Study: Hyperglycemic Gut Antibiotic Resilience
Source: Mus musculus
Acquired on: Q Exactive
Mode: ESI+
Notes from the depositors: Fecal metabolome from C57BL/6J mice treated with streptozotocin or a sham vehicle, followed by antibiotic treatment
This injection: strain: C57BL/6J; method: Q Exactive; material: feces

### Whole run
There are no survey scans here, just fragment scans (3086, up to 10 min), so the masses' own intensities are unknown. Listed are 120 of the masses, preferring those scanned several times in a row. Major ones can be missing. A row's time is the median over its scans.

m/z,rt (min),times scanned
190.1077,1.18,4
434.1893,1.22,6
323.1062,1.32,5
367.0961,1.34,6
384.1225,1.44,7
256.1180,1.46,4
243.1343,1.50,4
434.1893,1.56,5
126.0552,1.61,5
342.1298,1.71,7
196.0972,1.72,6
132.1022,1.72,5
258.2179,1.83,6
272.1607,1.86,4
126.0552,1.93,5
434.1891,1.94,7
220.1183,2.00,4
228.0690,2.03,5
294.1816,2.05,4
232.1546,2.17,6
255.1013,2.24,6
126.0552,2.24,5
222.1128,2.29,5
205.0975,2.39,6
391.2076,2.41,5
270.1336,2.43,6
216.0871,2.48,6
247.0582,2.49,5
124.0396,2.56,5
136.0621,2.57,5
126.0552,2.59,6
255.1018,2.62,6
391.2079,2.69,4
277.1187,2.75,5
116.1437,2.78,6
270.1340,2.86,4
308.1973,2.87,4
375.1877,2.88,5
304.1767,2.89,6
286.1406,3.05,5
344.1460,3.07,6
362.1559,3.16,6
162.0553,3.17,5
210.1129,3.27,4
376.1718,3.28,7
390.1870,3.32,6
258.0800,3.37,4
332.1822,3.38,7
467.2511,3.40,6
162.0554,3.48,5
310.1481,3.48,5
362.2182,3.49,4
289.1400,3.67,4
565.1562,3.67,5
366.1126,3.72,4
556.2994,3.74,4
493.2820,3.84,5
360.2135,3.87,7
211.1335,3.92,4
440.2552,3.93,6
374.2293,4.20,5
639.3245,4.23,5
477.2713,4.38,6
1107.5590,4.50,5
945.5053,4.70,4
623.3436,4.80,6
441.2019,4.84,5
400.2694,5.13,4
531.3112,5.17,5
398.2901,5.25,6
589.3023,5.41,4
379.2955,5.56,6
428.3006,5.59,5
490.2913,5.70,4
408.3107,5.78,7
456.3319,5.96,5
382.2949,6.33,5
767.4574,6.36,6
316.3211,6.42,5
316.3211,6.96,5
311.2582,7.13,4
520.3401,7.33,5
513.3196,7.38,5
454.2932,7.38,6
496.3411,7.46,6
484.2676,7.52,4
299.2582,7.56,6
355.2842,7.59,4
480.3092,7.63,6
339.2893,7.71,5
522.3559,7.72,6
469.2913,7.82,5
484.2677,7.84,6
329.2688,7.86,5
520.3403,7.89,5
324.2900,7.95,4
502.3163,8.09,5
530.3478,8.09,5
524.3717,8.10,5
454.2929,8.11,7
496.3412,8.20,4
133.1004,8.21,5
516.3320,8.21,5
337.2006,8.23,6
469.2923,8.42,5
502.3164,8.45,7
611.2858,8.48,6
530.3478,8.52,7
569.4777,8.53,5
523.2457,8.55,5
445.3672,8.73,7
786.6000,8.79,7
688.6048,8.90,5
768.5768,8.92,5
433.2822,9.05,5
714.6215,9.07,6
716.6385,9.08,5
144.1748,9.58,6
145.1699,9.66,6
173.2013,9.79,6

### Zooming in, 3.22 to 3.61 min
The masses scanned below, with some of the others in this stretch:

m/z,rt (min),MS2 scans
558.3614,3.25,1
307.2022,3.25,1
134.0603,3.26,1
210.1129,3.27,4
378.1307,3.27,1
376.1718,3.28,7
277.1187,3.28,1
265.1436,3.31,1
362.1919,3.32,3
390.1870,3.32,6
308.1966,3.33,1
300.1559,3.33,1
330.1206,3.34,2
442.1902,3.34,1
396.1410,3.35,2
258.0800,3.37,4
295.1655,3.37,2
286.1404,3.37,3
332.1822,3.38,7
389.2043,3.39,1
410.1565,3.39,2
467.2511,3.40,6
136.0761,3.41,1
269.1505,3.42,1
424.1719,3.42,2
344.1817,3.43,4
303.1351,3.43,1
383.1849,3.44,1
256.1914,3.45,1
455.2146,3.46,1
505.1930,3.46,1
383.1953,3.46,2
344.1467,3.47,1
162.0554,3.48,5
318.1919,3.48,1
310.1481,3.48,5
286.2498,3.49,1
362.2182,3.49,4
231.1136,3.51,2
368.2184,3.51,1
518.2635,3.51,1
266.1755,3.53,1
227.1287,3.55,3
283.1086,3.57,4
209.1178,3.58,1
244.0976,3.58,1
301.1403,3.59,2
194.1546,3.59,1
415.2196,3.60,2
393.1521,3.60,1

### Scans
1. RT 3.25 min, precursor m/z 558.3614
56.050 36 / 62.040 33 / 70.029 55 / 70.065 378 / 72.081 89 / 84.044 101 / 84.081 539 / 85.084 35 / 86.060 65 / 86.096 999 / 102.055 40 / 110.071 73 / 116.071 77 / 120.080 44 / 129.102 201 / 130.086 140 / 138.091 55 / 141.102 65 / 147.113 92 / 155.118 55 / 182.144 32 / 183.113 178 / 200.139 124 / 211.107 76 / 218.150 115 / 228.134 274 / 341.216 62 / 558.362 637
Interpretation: Likely formula C25H47N7O7 ([M+H]+, ion C25H48N7O7+). Estimated probability 0.97.
Peaks:
m/z 70.029 C3H4NO+
m/z 70.065 C4H8N+
m/z 72.081 C4H10N+
m/z 84.044 C4H6NO+
m/z 84.081 C5H10N+
m/z 86.060 C4H8NO+
m/z 86.096 C5H12N+
m/z 102.055 C4H8NO2+
m/z 110.071 C5H8N3+
m/z 116.071 C5H10NO2+
m/z 120.080 C8H10N+
m/z 129.102 C6H13N2O+
m/z 130.086 C6H12NO2+
m/z 138.091 C8H12NO+
m/z 141.102 C7H13N2O+
m/z 147.113 C6H15N2O2+
m/z 155.118 C8H15N2O+
m/z 183.113 C9H15N2O2+
m/z 200.139 C9H18N3O2+
m/z 211.107 C10H15N2O3+
m/z 218.150 C9H20N3O3+
m/z 228.134 C10H18N3O3+
m/z 558.362 precursor

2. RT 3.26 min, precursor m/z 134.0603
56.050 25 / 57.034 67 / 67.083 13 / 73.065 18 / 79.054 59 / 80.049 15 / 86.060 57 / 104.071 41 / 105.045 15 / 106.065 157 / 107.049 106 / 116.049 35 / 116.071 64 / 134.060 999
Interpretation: Ion formula C8H8NO+; adduct and structure open. Estimated probability 1.00. Likely class: Indoles and derivatives.
Peaks:
m/z 57.034 C3H5O+
m/z 79.054 C6H7+
m/z 80.049 C5H6N+
m/z 106.065 C7H8N+
m/z 107.049 C7H7O+
m/z 116.049 C8H6N+
m/z 134.060 precursor

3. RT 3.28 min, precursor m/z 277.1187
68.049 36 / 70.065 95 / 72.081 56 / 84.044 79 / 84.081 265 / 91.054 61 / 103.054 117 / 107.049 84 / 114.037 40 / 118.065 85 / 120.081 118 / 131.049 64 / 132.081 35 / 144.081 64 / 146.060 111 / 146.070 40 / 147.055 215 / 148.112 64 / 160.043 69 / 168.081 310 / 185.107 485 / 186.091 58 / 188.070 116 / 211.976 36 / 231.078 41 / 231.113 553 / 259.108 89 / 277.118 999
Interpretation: Likely formula C14H16N2O4 ([M+H]+, ion C14H17N2O4+). Estimated probability 0.92. Likely class: Carboxylic acids and derivatives.
Peaks:
m/z 68.049 C4H6N+
m/z 70.065 C4H8N+
m/z 72.081 C4H10N+
m/z 84.044 C4H6NO+
m/z 84.081 C5H10N+
m/z 91.054 C7H7+
m/z 103.054 C8H7+
m/z 107.049 C7H7O+
m/z 118.065 C8H8N+
m/z 120.081 C8H10N+
m/z 131.049 C9H7O+
m/z 132.081 C9H10N+
m/z 144.081 C10H10N+
m/z 146.060 C9H8NO+
m/z 147.055 C8H7N2O+
m/z 148.112 C10H14N+
m/z 168.081 C12H10N+
m/z 185.107 C12H13N2+
m/z 186.091 C12H12NO+
m/z 188.070 C11H10NO2+
m/z 231.113 C13H15N2O2+
m/z 259.108 C14H15N2O3+
m/z 277.118 precursor
Candidates for C14H16N2O4 [M+H]+, with the chance of each:
0.09 N#CCCC(NC(Cc1ccccc1)C(=O)O)C(=O)O (in silico)
0.04 2-(1-carboxyethylamino)-3-(1H-indol-3-yl)propanoic acid, CC(NC(Cc1c[nH]c2ccccc12)C(=O)O)C(=O)O
0.87 not listed

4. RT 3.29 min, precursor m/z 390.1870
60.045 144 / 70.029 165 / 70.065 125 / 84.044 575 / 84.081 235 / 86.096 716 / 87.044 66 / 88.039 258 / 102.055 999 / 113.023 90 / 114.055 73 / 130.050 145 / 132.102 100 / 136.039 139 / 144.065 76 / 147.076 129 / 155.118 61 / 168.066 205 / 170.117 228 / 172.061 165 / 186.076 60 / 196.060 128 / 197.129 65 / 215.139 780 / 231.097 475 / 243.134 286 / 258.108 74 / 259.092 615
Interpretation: Likely formula C16H27N3O8 ([M+H]+, ion C16H28N3O8+). Estimated probability 0.98.
Peaks:
m/z 60.045 C2H6NO+
m/z 70.029 C3H4NO+
m/z 70.065 C4H8N+
m/z 84.044 C4H6NO+
m/z 84.081 C5H10N+
m/z 86.096 C5H12N+
m/z 87.044 C4H7O2+
m/z 88.039 C3H6NO2+
m/z 102.055 C4H8NO2+
m/z 113.023 C5H5O3+
m/z 114.055 C5H8NO2+
m/z 130.050 C5H8NO3+
m/z 132.102 C6H14NO2+
m/z 136.039 C7H6NO2+
m/z 144.065 C6H10NO3+
m/z 147.076 C5H11N2O3+
m/z 155.118 C8H15N2O+
m/z 168.066 C8H10NO3+
m/z 170.117 C9H16NO2+
m/z 172.061 C7H10NO4+
m/z 186.076 C8H12NO4+
m/z 196.060 C9H10NO4+
m/z 197.129 C10H17N2O2+
m/z 215.139 C10H19N2O3+
m/z 231.097 C9H15N2O5+
m/z 243.134 C11H19N2O4+
m/z 258.108 C10H16N3O5+
m/z 259.092 C10H15N2O6+

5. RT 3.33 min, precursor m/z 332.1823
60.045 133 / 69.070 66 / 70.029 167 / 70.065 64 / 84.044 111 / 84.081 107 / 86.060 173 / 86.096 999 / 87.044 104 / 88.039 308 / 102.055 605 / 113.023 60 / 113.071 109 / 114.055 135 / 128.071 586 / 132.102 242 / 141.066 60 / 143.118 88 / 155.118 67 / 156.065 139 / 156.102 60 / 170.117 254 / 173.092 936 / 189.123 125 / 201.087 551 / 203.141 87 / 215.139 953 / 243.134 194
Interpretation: Likely formula C14H25N3O6 ([M+H]+, ion C14H26N3O6+). Estimated probability 0.97.
Peaks:
m/z 60.045 C2H6NO+
m/z 69.070 C5H9+
m/z 70.029 C3H4NO+
m/z 70.065 C4H8N+
m/z 84.044 C4H6NO+
m/z 84.081 C5H10N+
m/z 86.060 C4H8NO+
m/z 86.096 C5H12N+
m/z 87.044 C4H7O2+
m/z 88.039 C3H6NO2+
m/z 102.055 C4H8NO2+
m/z 113.023 C5H5O3+
m/z 113.071 C5H9N2O+
m/z 114.055 C5H8NO2+
m/z 128.071 C6H10NO2+
m/z 132.102 C6H14NO2+
m/z 141.066 C6H9N2O2+
m/z 143.118 C7H15N2O+
m/z 155.118 C8H15N2O+
m/z 156.065 C7H10NO3+
m/z 156.102 C8H14NO2+
m/z 170.117 C9H16NO2+
m/z 173.092 C7H13N2O3+
m/z 189.123 C8H17N2O3+
m/z 201.087 C8H13N2O4+
m/z 215.139 C10H19N2O3+
m/z 243.134 C11H19N2O4+

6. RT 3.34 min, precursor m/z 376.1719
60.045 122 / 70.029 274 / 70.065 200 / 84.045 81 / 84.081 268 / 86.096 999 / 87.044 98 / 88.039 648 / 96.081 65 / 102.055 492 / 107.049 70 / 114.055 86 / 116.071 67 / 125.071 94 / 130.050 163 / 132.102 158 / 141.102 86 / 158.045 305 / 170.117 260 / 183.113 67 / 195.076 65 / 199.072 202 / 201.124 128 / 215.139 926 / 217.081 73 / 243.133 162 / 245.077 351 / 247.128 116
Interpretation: Likely formula C15H25N3O8 ([M+H]+, ion C15H26N3O8+). Estimated probability 0.97.
Peaks:
m/z 60.045 C2H6NO+
m/z 70.029 C3H4NO+
m/z 70.065 C4H8N+
m/z 84.045 C4H6NO+
m/z 84.081 C5H10N+
m/z 86.096 C5H12N+
m/z 87.044 C4H7O2+
m/z 88.039 C3H6NO2+
m/z 96.081 C6H10N+
m/z 102.055 C4H8NO2+
m/z 107.049 C7H7O+
m/z 114.055 C5H8NO2+
m/z 116.071 C5H10NO2+
m/z 125.071 C6H9N2O+
m/z 130.050 C5H8NO3+
m/z 132.102 C6H14NO2+
m/z 141.102 C7H13N2O+
m/z 158.045 C6H8NO4+
m/z 170.117 C9H16NO2+
m/z 183.113 C9H15N2O2+
m/z 195.076 C9H11N2O3+
m/z 199.072 C8H11N2O4+
m/z 201.124 C9H17N2O3+
m/z 215.139 C10H19N2O3+
m/z 217.081 C8H13N2O5+
m/z 243.133 C11H19N2O4+
m/z 245.077 C9H13N2O6+

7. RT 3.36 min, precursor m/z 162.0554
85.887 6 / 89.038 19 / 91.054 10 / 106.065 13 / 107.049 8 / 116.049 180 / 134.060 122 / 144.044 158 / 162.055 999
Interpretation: Ion formula C9H8NO2+; adduct and structure open. Estimated probability 1.00. Likely class: Quinolines and derivatives.
Peaks:
m/z 89.038 C7H5+
m/z 91.054 C7H7+
m/z 106.065 C7H8N+
m/z 107.049 C7H7O+
m/z 116.049 C8H6N+
m/z 134.060 C8H8NO+
m/z 144.044 C9H6NO+
m/z 162.055 precursor

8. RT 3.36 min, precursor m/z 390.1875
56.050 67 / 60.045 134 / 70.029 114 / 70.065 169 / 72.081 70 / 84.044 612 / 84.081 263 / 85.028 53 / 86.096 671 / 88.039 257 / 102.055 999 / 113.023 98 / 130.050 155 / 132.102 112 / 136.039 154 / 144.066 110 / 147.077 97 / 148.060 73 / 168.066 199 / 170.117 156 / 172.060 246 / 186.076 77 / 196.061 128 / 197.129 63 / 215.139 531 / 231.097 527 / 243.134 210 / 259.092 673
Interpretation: Likely formula C16H27N3O8 ([M+H]+, ion C16H28N3O8+). Estimated probability 0.98.
Peaks:
m/z 56.050 C3H6N+
m/z 60.045 C2H6NO+
m/z 70.029 C3H4NO+
m/z 70.065 C4H8N+
m/z 72.081 C4H10N+
m/z 84.044 C4H6NO+
m/z 84.081 C5H10N+
m/z 85.028 C4H5O2+
m/z 86.096 C5H12N+
m/z 88.039 C3H6NO2+
m/z 102.055 C4H8NO2+
m/z 113.023 C5H5O3+
m/z 130.050 C5H8NO3+
m/z 132.102 C6H14NO2+
m/z 136.039 C7H6NO2+
m/z 144.066 C6H10NO3+
m/z 147.077 C5H11N2O3+
m/z 148.060 C5H10NO4+
m/z 168.066 C8H10NO3+
m/z 170.117 C9H16NO2+
m/z 172.060 C7H10NO4+
m/z 186.076 C8H12NO4+
m/z 196.061 C9H10NO4+
m/z 197.129 C10H17N2O2+
m/z 215.139 C10H19N2O3+
m/z 231.097 C9H15N2O5+
m/z 243.134 C11H19N2O4+
m/z 259.092 C10H15N2O6+

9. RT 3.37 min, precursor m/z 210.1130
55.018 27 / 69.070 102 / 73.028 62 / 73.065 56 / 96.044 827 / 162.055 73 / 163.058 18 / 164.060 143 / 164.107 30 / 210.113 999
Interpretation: Best ion formula, uncertain: C11H16NO3+. Estimated probability 0.76.
Peaks:
m/z 69.070 C5H9+
m/z 73.028 C3H5O2+
m/z 73.065 C4H9O+
m/z 96.044 C5H6NO+
m/z 162.055 C9H8NO2+
m/z 210.113 precursor
Candidates for C11H15NO3 [M+H]+, with the chance of each:
0.14 2-(3-hydroxypyridin-1-ium-1-yl)-4-methylpentanoate, CC(C)CC(C(=O)[O-])[n+]1cccc(O)c1
0.86 not listed

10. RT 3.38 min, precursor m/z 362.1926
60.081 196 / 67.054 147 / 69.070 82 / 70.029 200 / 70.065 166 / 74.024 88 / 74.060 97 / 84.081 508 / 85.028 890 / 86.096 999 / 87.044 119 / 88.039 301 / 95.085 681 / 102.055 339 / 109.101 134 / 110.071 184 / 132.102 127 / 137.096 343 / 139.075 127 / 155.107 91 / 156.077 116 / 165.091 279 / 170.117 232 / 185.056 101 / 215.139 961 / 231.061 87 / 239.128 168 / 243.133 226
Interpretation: Likely formula C15H27N3O7 ([M+H]+, ion C15H28N3O7+). Estimated probability 0.98.
Peaks:
m/z 60.081 C3H10N+
m/z 67.054 C5H7+
m/z 69.070 C5H9+
m/z 70.029 C3H4NO+
m/z 70.065 C4H8N+
m/z 74.024 C2H4NO2+
m/z 74.060 C3H8NO+
m/z 84.081 C5H10N+
m/z 85.028 C4H5O2+
m/z 86.096 C5H12N+
m/z 87.044 C4H7O2+
m/z 88.039 C3H6NO2+
m/z 95.085 C7H11+
m/z 102.055 C4H8NO2+
m/z 109.101 C8H13+
m/z 110.071 C5H8N3+
m/z 132.102 C6H14NO2+
m/z 137.096 C9H13O+
m/z 139.075 C8H11O2+
m/z 155.107 C9H15O2+
m/z 156.077 C6H10N3O2+
m/z 165.091 C10H13O2+
m/z 170.117 C9H16NO2+
m/z 185.056 C7H9N2O4+
m/z 215.139 C10H19N2O3+
m/z 231.061 C8H11N2O6+
m/z 239.128 C13H19O4+
m/z 243.133 C11H19N2O4+

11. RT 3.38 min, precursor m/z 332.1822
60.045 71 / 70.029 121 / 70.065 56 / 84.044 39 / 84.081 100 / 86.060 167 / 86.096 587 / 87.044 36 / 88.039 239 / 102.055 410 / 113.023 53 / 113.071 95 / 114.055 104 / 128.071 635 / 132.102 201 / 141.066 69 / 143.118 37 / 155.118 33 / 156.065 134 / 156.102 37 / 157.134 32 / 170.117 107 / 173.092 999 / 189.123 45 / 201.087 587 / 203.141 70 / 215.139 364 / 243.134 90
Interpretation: Likely formula C14H25N3O6 ([M+H]+, ion C14H26N3O6+). Estimated probability 0.97.
Peaks:
m/z 60.045 C2H6NO+
m/z 70.029 C3H4NO+
m/z 70.065 C4H8N+
m/z 84.081 C5H10N+
m/z 86.060 C4H8NO+
m/z 86.096 C5H12N+
m/z 88.039 C3H6NO2+
m/z 102.055 C4H8NO2+
m/z 113.023 C5H5O3+
m/z 113.071 C5H9N2O+
m/z 114.055 C5H8NO2+
m/z 128.071 C6H10NO2+
m/z 132.102 C6H14NO2+
m/z 141.066 C6H9N2O2+
m/z 156.065 C7H10NO3+
m/z 170.117 C9H16NO2+
m/z 173.092 C7H13N2O3+
m/z 189.123 C8H17N2O3+
m/z 201.087 C8H13N2O4+
m/z 215.139 C10H19N2O3+
m/z 243.134 C11H19N2O4+

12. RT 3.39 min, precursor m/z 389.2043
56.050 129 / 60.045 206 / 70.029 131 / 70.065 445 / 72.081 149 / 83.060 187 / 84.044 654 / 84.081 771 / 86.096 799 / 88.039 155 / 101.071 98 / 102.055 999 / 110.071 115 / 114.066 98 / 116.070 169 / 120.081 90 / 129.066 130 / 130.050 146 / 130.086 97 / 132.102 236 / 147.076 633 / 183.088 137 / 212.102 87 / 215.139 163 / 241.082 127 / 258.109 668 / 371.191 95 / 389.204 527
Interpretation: Likely formula C16H28N4O7 ([M+H]+, ion C16H29N4O7+). Estimated probability 0.94.
Peaks:
m/z 56.050 C3H6N+
m/z 60.045 C2H6NO+
m/z 70.029 C3H4NO+
m/z 70.065 C4H8N+
m/z 72.081 C4H10N+
m/z 83.060 C4H7N2+
m/z 84.044 C4H6NO+
m/z 84.081 C5H10N+
m/z 86.096 C5H12N+
m/z 88.039 C3H6NO2+
m/z 101.071 C4H9N2O+
m/z 102.055 C4H8NO2+
m/z 110.071 C5H8N3+
m/z 114.066 C4H8N3O+
m/z 116.070 C5H10NO2+
m/z 120.081 C8H10N+
m/z 129.066 C5H9N2O2+
m/z 130.050 C5H8NO3+
m/z 130.086 C6H12NO2+
m/z 132.102 C6H14NO2+
m/z 147.076 C5H11N2O3+
m/z 183.088 C7H11N4O2+
m/z 212.102 C9H14N3O3+
m/z 215.139 C10H19N2O3+
m/z 241.082 C10H13N2O5+
m/z 258.109 C10H16N3O5+
m/z 371.191 C16H27N4O6+
m/z 389.204 precursor
Candidates for C16H28N4O7 [M+H]+, with the chance of each:
0.07 Ile-Glu-Gln, CCC(C)C(N)C(=O)NC(CCC(=O)O)C(=O)NC(CCC(N)=O)C(=O)O
0.05 Leu-Glu-Gln, CC(C)CC(N)C(=O)NC(CCC(=O)O)C(=O)NC(CCC(N)=O)C(=O)O
0.88 not listed

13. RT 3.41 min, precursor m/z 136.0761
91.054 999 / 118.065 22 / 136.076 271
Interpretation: Ion formula C8H10NO+; adduct and structure open. Estimated probability 1.00. Likely class: Benzene and substituted derivatives. Possibly formed in the source.
Peaks:
m/z 91.054 C7H7+
m/z 136.076 precursor

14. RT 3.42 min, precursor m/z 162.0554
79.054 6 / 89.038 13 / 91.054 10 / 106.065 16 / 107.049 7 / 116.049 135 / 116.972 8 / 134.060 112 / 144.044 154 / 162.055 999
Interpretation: Likely formula C9H7NO2 ([M+H]+, ion C9H8NO2+). Estimated probability 0.96. Likely class: Quinolines and derivatives.
Peaks:
m/z 79.054 C6H7+
m/z 89.038 C7H5+
m/z 91.054 C7H7+
m/z 106.065 C7H8N+
m/z 107.049 C7H7O+
m/z 116.049 C8H6N+
m/z 134.060 C8H8NO+
m/z 144.044 C9H6NO+
m/z 162.055 precursor
Candidates for C9H7NO2 [M+H]+, with the chance of each:
0.06 Quinoline-4,8-diol, Oc1ccnc2c(O)cccc12
0.05 quinoline-2,6-diol, Oc1ccc2nc(O)ccc2c1
0.04 1,5-isoquinolinediol, O=c1[nH]ccc2c(O)cccc12
0.04 4,6-Dihydroxyquinoline, O=c1cc[nH]c2ccc(O)cc12
0.81 not listed

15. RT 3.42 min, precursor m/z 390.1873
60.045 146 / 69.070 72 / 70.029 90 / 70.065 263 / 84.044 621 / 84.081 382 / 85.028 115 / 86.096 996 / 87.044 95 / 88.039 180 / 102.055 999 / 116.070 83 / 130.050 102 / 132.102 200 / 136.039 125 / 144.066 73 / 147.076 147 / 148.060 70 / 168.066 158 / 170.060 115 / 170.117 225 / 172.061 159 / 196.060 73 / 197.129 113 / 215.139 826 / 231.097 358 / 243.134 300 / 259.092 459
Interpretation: Likely formula C16H27N3O8 ([M+H]+, ion C16H28N3O8+). Estimated probability 0.98.
Peaks:
m/z 60.045 C2H6NO+
m/z 69.070 C5H9+
m/z 70.029 C3H4NO+
m/z 70.065 C4H8N+
m/z 84.044 C4H6NO+
m/z 84.081 C5H10N+
m/z 85.028 C4H5O2+
m/z 86.096 C5H12N+
m/z 87.044 C4H7O2+
m/z 88.039 C3H6NO2+
m/z 102.055 C4H8NO2+
m/z 116.070 C5H10NO2+
m/z 130.050 C5H8NO3+
m/z 132.102 C6H14NO2+
m/z 136.039 C7H6NO2+
m/z 144.066 C6H10NO3+
m/z 147.076 C5H11N2O3+
m/z 148.060 C5H10NO4+
m/z 168.066 C8H10NO3+
m/z 170.060 C11H8NO+
m/z 170.117 C9H16NO2+
m/z 172.061 C7H10NO4+
m/z 196.060 C9H10NO4+
m/z 197.129 C10H17N2O2+
m/z 215.139 C10H19N2O3+
m/z 231.097 C9H15N2O5+
m/z 243.134 C11H19N2O4+
m/z 259.092 C10H15N2O6+

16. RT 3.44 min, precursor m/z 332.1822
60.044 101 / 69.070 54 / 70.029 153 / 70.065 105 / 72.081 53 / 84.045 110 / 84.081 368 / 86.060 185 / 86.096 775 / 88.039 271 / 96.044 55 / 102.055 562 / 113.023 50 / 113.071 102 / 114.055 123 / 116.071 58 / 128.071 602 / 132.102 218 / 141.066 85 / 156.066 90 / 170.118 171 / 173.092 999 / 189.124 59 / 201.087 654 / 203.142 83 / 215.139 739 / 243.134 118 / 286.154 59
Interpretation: Likely formula C14H25N3O6 ([M+H]+, ion C14H26N3O6+). Estimated probability 0.97.
Peaks:
m/z 60.044 C2H6NO+
m/z 69.070 C5H9+
m/z 70.029 C3H4NO+
m/z 70.065 C4H8N+
m/z 72.081 C4H10N+
m/z 84.045 C4H6NO+
m/z 84.081 C5H10N+
m/z 86.060 C4H8NO+
m/z 86.096 C5H12N+
m/z 88.039 C3H6NO2+
m/z 96.044 C5H6NO+
m/z 102.055 C4H8NO2+
m/z 113.023 C5H5O3+
m/z 113.071 C5H9N2O+
m/z 114.055 C5H8NO2+
m/z 116.071 C5H10NO2+
m/z 128.071 C6H10NO2+
m/z 132.102 C6H14NO2+
m/z 141.066 C6H9N2O2+
m/z 156.066 C7H10NO3+
m/z 170.118 C9H16NO2+
m/z 173.092 C7H13N2O3+
m/z 189.124 C8H17N2O3+
m/z 201.087 C8H13N2O4+
m/z 215.139 C10H19N2O3+
m/z 243.134 C11H19N2O4+

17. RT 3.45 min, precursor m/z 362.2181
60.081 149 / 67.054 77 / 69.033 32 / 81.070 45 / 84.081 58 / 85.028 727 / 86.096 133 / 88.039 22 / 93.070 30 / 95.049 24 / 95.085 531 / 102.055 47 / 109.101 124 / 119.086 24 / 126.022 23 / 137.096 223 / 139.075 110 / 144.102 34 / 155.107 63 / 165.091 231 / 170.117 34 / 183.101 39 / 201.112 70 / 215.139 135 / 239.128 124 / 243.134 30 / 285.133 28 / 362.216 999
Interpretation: Lipid CAR 10:1;O3 (C17H31NO7, [M+H]+); chains and positions are not fixed. Estimated probability 0.96.
Peaks:
m/z 60.081 C3H10N+
m/z 67.054 C5H7+
m/z 69.033 C4H5O+
m/z 81.070 C6H9+
m/z 84.081 C5H10N+
m/z 85.028 C4H5O2+
m/z 86.096 C5H12N+
m/z 93.070 C7H9+
m/z 95.085 C7H11+
m/z 102.055 C4H8NO2+
m/z 109.101 C8H13+
m/z 137.096 C9H13O+
m/z 139.075 C8H11O2+
m/z 144.102 C7H14NO2+
m/z 155.107 C9H15O2+
m/z 165.091 C10H13O2+
m/z 170.117 C9H16NO2+
m/z 183.101 C10H15O3+
m/z 201.112 C10H17O4+
m/z 362.216 precursor

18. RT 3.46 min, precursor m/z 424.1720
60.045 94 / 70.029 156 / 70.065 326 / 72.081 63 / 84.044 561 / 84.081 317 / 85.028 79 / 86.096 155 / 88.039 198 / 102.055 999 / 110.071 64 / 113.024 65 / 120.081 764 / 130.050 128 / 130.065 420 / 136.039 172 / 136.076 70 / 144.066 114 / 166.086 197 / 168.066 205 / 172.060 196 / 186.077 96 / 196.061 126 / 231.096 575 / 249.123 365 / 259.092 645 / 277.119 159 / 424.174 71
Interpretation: Likely formula C19H25N3O8 ([M+H]+, ion C19H26N3O8+). Estimated probability 0.99.
Peaks:
m/z 60.045 C2H6NO+
m/z 70.029 C3H4NO+
m/z 70.065 C4H8N+
m/z 72.081 C4H10N+
m/z 84.044 C4H6NO+
m/z 84.081 C5H10N+
m/z 85.028 C4H5O2+
m/z 86.096 C5H12N+
m/z 88.039 C3H6NO2+
m/z 102.055 C4H8NO2+
m/z 110.071 C5H8N3+
m/z 113.024 C5H5O3+
m/z 120.081 C8H10N+
m/z 130.050 C5H8NO3+
m/z 130.065 C9H8N+
m/z 136.039 C7H6NO2+
m/z 136.076 C8H10NO+
m/z 144.066 C6H10NO3+
m/z 166.086 C9H12NO2+
m/z 168.066 C8H10NO3+
m/z 172.060 C7H10NO4+
m/z 186.077 C8H12NO4+
m/z 196.061 C9H10NO4+
m/z 249.123 C13H17N2O3+
m/z 259.092 C10H15N2O6+
m/z 277.119 C14H17N2O4+
m/z 424.174 precursor

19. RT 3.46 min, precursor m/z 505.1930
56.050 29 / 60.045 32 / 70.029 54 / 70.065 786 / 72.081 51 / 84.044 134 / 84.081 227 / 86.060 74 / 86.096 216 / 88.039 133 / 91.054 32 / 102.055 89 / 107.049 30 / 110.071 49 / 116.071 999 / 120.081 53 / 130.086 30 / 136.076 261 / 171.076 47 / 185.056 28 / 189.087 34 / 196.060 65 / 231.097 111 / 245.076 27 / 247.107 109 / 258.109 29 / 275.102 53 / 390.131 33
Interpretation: Likely formula C23H28N4O9 ([M+H]+, ion C23H29N4O9+). Estimated probability 0.98. Likely class: Polypeptides.
Peaks:
m/z 70.029 C3H4NO+
m/z 70.065 C4H8N+
m/z 72.081 C4H10N+
m/z 84.044 C4H6NO+
m/z 84.081 C5H10N+
m/z 86.060 C4H8NO+
m/z 86.096 C5H12N+
m/z 88.039 C3H6NO2+
m/z 102.055 C4H8NO2+
m/z 110.071 C5H8N3+
m/z 116.071 C5H10NO2+
m/z 120.081 C8H10N+
m/z 136.076 C8H10NO+
m/z 171.076 C7H11N2O3+
m/z 196.060 C9H10NO4+
m/z 231.097 C9H15N2O5+
m/z 247.107 C13H15N2O3+
m/z 275.102 C14H15N2O4+
Candidates for C23H28N4O9 [M+H]+, with the chance of each:
0.20 O=C(O)CC(NC(=O)C(Cc1ccc(O)cc1)NC(=O)C1CCC(=O)N1)C(=O)N1CCCC1C(=O)O (in silico)
0.80 not listed

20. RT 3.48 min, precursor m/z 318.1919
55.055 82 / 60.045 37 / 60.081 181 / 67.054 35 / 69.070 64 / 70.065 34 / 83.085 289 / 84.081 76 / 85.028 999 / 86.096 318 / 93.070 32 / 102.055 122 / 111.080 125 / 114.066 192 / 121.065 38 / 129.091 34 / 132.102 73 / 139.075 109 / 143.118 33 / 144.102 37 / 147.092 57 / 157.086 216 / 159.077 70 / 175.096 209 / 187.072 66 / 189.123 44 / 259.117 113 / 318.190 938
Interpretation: Fragments are those of a acylcarnitine. Mass fits CAR 8:1;O2, C15H27NO6, as [M+H]+.
Peaks:
m/z 55.055 C4H7+
m/z 60.081 C3H10N+
m/z 69.070 C5H9+
m/z 83.085 C6H11+
m/z 84.081 C5H10N+
m/z 85.028 C4H5O2+
m/z 86.096 C5H12N+
m/z 102.055 C4H8NO2+
m/z 111.080 C7H11O+
m/z 132.102 C6H14NO2+
m/z 139.075 C8H11O2+
m/z 157.086 C8H13O3+
m/z 175.096 C8H15O4+
m/z 259.117 C12H19O6+
m/z 318.190 precursor

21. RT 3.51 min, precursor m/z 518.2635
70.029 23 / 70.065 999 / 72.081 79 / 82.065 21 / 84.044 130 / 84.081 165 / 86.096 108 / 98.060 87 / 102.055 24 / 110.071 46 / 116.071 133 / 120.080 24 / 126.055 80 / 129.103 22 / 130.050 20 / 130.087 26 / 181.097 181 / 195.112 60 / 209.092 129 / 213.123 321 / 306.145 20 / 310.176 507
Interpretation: Likely formula C25H35N5O7 ([M+H]+, ion C25H36N5O7+). Estimated probability 0.97.
Peaks:
m/z 70.065 C4H8N+
m/z 72.081 C4H10N+
m/z 84.044 C4H6NO+
m/z 84.081 C5H10N+
m/z 86.096 C5H12N+
m/z 98.060 C5H8NO+
m/z 110.071 C5H8N3+
m/z 116.071 C5H10NO2+
m/z 126.055 C6H8NO2+
m/z 181.097 C9H13N2O2+
m/z 195.112 C10H15N2O2+
m/z 209.092 C10H13N2O3+
m/z 213.123 C10H17N2O3+
m/z 310.176 C15H24N3O4+

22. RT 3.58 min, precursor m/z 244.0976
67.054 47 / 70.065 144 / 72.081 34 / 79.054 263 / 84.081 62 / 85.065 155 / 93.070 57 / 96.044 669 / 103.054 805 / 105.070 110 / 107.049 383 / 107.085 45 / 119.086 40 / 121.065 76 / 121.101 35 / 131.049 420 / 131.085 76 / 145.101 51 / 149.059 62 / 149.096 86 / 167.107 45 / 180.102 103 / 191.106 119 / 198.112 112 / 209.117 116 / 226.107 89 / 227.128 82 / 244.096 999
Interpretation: Ion formula C14H14NO3+; adduct and structure open. Estimated probability 0.94.
Peaks:
m/z 67.054 C5H7+
m/z 70.065 C4H8N+
m/z 79.054 C6H7+
m/z 85.065 C5H9O+
m/z 93.070 C7H9+
m/z 96.044 C5H6NO+
m/z 103.054 C8H7+
m/z 105.070 C8H9+
m/z 107.049 C7H7O+
m/z 107.085 C8H11+
m/z 119.086 C9H11+
m/z 121.065 C8H9O+
m/z 131.049 C9H7O+
m/z 131.085 C10H11+
m/z 145.101 C11H13+
m/z 149.059 C9H9O2+
m/z 244.096 precursor

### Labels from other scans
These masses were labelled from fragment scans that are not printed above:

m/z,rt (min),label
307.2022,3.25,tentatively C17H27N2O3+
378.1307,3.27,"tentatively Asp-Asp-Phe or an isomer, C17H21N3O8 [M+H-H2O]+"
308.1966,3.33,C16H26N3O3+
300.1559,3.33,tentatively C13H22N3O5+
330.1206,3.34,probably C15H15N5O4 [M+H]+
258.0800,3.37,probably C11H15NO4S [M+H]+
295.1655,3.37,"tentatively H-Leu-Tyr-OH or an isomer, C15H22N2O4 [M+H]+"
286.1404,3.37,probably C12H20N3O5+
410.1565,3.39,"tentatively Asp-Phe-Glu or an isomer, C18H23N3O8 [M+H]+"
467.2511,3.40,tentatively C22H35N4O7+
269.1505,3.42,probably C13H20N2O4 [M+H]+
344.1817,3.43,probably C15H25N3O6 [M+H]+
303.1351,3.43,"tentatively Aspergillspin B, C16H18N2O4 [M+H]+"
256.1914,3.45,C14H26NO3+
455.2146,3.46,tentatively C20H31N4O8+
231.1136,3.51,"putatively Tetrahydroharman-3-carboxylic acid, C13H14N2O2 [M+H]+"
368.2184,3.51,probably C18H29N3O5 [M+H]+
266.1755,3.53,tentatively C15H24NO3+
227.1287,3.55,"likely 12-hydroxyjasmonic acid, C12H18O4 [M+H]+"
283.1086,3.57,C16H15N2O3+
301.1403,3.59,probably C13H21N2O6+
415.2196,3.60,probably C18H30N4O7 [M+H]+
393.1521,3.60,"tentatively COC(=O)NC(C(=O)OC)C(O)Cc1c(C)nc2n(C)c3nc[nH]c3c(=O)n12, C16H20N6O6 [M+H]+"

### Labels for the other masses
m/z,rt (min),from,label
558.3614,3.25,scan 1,probably C25H47N7O7 [M+H]+
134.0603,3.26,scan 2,C8H8NO+
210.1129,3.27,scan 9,tentatively C11H16NO3+
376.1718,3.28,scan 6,probably C15H25N3O8 [M+H]+
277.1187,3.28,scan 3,probably C14H16N2O4 [M+H]+
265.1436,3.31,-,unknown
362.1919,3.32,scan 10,probably C15H27N3O7 [M+H]+
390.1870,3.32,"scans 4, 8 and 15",probably C16H27N3O8 [M+H]+
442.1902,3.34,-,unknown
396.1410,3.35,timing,probably [M+H]+ of the molecule that gives 378.1307 (tentatively Asp-Asp-Phe or an isomer)
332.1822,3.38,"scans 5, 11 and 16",probably C14H25N3O6 [M+H]+
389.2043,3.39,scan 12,probably C16H28N4O7 [M+H]+
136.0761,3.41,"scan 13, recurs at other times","C8H10NO+ (perhaps background, or a peak's tail)"
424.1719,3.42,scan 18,probably C19H25N3O8 [M+H]+
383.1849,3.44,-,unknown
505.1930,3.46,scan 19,probably C23H28N4O9 [M+H]+
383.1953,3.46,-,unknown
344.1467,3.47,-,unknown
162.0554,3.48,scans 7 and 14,probably C9H7NO2 [M+H]+
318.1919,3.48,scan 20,"CAR 8:1;O2, C15H27NO6 [M+H]+"
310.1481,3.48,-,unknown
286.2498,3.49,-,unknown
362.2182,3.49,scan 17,"CAR 10:1;O3, C17H31NO7 [M+H]+"
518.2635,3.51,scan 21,probably C25H35N5O7 [M+H]+
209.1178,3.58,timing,probably [M+H-H2O]+ of the molecule that gives 227.1287 (likely 12-hydroxyjasmonic acid)
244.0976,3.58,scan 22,C14H14NO3+
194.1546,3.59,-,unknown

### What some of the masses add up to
- At 3.27 min, 2 masses probably come from one molecule, tentatively Asp-Asp-Phe or an isomer (C17H21N3O8): 378.1307 [M+H-H2O]+ and 396.1410 [M+H]+.
- At 3.55 min, 2 masses probably come from one molecule, likely 12-hydroxyjasmonic acid (C12H18O4): 227.1287 [M+H]+ and 209.1178 [M+H-H2O]+.